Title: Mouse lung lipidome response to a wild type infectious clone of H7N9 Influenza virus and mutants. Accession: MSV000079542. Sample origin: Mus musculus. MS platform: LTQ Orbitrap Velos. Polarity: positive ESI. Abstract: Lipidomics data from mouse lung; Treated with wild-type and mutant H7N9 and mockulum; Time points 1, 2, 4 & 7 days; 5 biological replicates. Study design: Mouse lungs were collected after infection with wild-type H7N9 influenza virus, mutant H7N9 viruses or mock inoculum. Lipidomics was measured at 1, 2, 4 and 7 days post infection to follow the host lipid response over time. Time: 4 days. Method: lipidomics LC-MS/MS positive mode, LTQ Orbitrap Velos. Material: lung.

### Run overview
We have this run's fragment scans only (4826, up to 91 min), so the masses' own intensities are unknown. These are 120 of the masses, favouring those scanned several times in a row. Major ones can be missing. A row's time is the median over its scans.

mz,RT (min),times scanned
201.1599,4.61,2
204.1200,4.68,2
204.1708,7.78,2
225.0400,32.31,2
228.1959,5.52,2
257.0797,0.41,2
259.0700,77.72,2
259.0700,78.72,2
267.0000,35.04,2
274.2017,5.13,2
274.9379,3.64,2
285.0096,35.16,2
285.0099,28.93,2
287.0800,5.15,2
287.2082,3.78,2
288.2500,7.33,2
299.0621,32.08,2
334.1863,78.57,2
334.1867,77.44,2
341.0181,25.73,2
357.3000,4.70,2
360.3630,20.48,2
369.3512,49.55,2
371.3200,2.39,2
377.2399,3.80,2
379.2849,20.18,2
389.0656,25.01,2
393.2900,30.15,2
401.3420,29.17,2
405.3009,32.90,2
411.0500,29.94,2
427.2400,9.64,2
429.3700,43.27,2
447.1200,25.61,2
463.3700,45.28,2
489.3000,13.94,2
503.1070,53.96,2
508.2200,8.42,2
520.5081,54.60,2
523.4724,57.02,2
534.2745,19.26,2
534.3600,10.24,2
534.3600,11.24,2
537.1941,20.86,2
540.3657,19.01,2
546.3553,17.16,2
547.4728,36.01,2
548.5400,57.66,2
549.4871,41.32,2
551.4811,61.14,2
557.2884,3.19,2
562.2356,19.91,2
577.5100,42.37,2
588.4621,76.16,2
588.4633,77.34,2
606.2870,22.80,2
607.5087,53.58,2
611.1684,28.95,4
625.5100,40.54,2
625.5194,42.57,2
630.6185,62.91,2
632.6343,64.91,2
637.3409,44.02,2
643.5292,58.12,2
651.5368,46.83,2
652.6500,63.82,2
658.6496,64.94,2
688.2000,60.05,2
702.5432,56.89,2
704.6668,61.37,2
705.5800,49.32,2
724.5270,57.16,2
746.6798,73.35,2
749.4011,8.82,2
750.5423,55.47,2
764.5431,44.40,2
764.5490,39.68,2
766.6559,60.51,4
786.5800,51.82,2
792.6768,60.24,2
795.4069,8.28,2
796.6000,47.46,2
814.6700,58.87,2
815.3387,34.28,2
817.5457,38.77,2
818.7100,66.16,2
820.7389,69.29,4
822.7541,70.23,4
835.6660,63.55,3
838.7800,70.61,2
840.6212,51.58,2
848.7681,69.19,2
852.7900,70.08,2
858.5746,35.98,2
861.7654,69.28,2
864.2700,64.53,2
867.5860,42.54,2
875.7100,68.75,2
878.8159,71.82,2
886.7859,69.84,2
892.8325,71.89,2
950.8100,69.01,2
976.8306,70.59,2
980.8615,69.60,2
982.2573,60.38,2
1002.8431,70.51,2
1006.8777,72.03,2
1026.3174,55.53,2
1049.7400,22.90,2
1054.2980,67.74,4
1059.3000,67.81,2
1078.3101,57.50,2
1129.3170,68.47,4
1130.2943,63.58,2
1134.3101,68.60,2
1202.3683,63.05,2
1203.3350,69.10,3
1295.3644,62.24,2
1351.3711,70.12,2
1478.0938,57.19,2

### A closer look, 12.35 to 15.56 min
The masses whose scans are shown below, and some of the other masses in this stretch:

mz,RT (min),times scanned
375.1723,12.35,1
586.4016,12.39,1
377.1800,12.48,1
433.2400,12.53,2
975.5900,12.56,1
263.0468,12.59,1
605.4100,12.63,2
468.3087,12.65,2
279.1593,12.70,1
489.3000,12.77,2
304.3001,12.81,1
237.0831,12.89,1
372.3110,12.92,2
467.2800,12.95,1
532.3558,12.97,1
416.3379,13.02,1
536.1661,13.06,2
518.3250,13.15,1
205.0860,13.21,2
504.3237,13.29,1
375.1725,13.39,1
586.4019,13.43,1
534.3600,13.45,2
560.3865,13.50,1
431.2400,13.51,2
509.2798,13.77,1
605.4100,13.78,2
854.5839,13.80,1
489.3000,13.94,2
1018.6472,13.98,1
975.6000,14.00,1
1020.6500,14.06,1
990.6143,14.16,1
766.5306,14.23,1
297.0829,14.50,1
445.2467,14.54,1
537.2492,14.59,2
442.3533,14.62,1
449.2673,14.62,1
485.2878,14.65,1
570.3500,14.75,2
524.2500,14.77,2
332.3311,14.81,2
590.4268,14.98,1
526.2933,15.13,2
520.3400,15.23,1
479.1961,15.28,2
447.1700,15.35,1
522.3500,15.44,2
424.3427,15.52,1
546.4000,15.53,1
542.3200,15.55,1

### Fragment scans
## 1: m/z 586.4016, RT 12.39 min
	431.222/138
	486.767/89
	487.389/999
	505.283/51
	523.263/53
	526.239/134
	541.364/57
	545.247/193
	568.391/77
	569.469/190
Formula candidates: C28H62NO7P2+, score 0.72. Top candidate: [M+H]+ of C28H61NO7P2.

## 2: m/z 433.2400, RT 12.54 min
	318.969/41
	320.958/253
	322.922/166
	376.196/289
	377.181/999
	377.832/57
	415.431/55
Formula candidates: C20H34N4NaO5+, score 0.81. Top candidate: [M+Na]+ of C20H34N4O5.

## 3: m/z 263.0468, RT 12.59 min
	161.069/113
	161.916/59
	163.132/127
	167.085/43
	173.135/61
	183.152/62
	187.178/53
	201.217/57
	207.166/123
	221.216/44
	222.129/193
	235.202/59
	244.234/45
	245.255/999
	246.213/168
Ion formula probably C13H12O4P+. This scan alone may not settle the call. Much of the strong signal is not assigned to this ion.

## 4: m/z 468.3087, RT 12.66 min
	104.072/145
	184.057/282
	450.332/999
The ion is C22H47NO7P+. This scan alone may not settle the call. Much of the strong signal is not assigned to this ion.

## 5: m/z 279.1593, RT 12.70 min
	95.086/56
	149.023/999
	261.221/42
C16H23O4+; most likely C16H22O4 as [M+H]+. No structure assigned. Confidence 0.98.
Peaks: 149.023: C8H5O3+ | 95.086: C7H11+

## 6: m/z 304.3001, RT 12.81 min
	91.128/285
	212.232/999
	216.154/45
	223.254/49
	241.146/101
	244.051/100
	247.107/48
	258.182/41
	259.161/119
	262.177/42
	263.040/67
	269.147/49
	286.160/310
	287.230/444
Ion formula probably C21H38N+.

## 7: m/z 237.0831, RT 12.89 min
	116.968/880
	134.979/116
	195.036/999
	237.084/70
Reads as inorganic or metal-containing ion. Confidence 0.93.

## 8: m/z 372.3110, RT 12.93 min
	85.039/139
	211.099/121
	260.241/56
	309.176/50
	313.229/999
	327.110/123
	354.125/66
Ion formula probably C21H42NO4+. Much of the strong signal is not assigned to this ion.

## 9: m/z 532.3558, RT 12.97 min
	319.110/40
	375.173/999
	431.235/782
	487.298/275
Formula candidates: C31H51NO4P+, score 0.20. Losses from the precursor: C2H7N to 487.298.

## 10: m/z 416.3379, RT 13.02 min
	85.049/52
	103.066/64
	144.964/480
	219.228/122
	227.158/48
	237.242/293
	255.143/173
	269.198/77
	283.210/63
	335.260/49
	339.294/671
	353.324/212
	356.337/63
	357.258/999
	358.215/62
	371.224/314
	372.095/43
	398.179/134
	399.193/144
Ion formula probably C23H46NO5+. This scan alone may not settle the call.

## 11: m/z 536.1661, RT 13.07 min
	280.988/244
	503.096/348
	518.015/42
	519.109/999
Reads as siloxane background ion. This scan alone may not settle the call. Confidence 0.93.

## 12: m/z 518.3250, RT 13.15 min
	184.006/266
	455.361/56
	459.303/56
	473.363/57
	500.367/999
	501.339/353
The ion is C26H49NO7P+. This scan alone may not settle the call. Much of the strong signal is not assigned to this ion.

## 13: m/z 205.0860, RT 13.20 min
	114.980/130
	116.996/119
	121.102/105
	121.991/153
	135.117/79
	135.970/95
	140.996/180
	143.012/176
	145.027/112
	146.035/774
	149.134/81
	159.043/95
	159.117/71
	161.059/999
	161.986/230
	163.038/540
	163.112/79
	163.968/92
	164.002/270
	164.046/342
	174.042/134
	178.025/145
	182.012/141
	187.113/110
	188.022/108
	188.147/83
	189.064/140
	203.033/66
Ion formula probably C12H13O3+. The call may need more than this one scan.

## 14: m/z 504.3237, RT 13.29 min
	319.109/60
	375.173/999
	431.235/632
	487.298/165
Ion formula probably C29H47NO4P+. Confidence 0.59.
Peaks: 487.298: C29H44O4P+ | 431.235: C25H36O4P+ | 375.173: C21H28O4P+ | 319.109: C17H20O4P+
Structure candidates for C29H43O4P [M+NH4]+, most likely first: CC(C)(C)c1cc2c(c(C(C)(C)C)c1)OP(=O)(O)Oc1c(cc(C(C)(C)C)cc1C(C)(C)C)C2 0.29 | none of these 0.71

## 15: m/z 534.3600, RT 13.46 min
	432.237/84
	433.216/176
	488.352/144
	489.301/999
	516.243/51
Formula candidates: C34H48NO4+, score 0.22.

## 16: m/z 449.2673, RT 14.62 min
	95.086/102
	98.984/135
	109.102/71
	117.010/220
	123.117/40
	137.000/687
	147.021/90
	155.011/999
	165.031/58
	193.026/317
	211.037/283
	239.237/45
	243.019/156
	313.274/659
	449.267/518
Fragments with one fitting formula: 109.102 C8H13+, 95.086 C7H11+.

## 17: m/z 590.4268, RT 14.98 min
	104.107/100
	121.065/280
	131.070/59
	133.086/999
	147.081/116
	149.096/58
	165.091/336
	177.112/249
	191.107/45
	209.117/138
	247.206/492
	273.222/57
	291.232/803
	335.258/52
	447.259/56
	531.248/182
[M+NH4]+ of C31H56O9; a weak lead is CCCCCCCCCc1ccc(OCCOCCOCCOCCOCCOCCOCCOCCO)cc1 or something close to it. Confidence 0.52. Class: Phenol ethers.
Peaks: 447.259: C22H39O9+ | 291.232: C19H31O2+ | 273.222: C19H29O+ | 247.206: C17H27O+ | 209.117: C12H17O3+ | 191.107: C12H15O2+ | 165.091: C10H13O2+ | 149.096: C10H13O+ | 147.081: C10H11O+ | 131.070: C6H11O3+ | 121.065: C8H9O+
Structure candidates for C31H56O9 [M+NH4]+, most likely first: CCCCCCCCCc1ccc(OCCOCCOCCOCCOCCOCCOCCOCCO)cc1 0.24 | CCCCCCC(C)(C)c1ccc(OCCOCCOCCOCCOCCOCCOCCOCCO)cc1 0.08 | CCCCC(CCCC)c1ccc(OCCOCCOCCOCCOCCOCCOCCOCCO)cc1 0.04 | CCC(C)CCC(CC)c1ccc(OCCOCCOCCOCCOCCOCCOCCOCCO)cc1 0.04 | none of these 0.60

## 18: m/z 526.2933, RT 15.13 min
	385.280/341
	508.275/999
The ion is C27H45NO7P+. This scan alone may not settle the call.

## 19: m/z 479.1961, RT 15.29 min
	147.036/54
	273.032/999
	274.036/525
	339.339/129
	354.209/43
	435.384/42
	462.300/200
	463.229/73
Unknown.

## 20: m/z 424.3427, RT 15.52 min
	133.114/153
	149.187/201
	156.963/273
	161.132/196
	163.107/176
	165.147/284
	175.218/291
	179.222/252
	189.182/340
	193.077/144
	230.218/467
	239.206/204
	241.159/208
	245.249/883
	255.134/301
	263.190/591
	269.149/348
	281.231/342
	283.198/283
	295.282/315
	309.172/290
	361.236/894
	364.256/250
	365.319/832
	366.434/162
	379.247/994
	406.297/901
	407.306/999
Fragments with one fitting formula: 163.107 C6H15N2O3+, 161.132 C12H17+.

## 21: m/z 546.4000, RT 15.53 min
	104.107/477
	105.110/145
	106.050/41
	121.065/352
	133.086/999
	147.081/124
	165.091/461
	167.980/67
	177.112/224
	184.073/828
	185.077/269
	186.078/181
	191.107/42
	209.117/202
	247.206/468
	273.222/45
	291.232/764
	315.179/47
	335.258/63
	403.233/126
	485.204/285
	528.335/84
Fragments with one fitting formula: 133.086 C6H13O3+, 121.065 C8H9O+, 104.107 C5H14NO+. Commonly read as 133.086 (polyethylene glycol unit), 104.107 (choline), though other structures fit.

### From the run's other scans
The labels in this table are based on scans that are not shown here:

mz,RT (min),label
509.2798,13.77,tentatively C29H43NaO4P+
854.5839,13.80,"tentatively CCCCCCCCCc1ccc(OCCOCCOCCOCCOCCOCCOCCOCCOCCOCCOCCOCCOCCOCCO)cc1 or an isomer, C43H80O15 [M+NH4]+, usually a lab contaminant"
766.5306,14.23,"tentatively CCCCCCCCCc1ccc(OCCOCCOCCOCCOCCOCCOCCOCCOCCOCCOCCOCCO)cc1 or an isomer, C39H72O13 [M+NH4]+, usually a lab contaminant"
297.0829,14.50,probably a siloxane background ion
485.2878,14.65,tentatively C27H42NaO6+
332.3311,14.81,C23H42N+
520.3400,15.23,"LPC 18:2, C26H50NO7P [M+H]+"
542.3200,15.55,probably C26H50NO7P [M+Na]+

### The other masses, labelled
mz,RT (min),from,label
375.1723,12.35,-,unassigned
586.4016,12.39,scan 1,unassigned
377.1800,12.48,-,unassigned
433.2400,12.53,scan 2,unassigned
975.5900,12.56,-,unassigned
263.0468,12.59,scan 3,tentatively C13H12O4P+ (the spectrum may be mixed)
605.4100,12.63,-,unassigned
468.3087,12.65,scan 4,probably C22H47NO7P+ (the spectrum may be mixed)
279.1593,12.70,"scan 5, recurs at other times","probably C16H22O4 [M+H]+ (perhaps background, or a peak's tail)"
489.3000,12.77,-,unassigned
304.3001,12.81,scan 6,tentatively C21H38N+
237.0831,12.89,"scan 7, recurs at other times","probably an inorganic or metal-containing ion (perhaps background, or a peak's tail)"
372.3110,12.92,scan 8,tentatively C21H42NO4+ (the spectrum may be mixed)
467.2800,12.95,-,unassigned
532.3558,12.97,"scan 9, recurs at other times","unassigned (perhaps background, or a peak's tail)"
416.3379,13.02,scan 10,tentatively C23H46NO5+
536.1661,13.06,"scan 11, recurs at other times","probably a siloxane background ion (perhaps background, or a peak's tail)"
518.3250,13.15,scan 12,probably C26H49NO7P+ (the spectrum may be mixed)
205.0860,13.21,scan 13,tentatively C12H13O3+
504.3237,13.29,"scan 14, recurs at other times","tentatively C29H47NO4P+ (perhaps background, or a peak's tail)"
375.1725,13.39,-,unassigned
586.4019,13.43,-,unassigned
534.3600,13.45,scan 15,unassigned
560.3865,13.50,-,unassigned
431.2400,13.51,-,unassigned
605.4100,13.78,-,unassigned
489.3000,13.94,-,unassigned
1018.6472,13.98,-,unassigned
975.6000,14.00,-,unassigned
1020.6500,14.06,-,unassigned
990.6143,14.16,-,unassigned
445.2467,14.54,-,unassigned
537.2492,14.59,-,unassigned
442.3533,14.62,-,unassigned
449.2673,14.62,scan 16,unassigned
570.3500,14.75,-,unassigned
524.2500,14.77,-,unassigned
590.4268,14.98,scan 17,"tentatively CCCCCCCCCc1ccc(OCCOCCOCCOCCOCCOCCOCCOCCO)cc1 or an isomer, C31H56O9 [M+NH4]+, usually a lab contaminant"
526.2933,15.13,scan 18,probably C27H45NO7P+
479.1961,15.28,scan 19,unassigned
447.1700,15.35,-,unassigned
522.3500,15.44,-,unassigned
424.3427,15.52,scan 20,unassigned
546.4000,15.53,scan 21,unassigned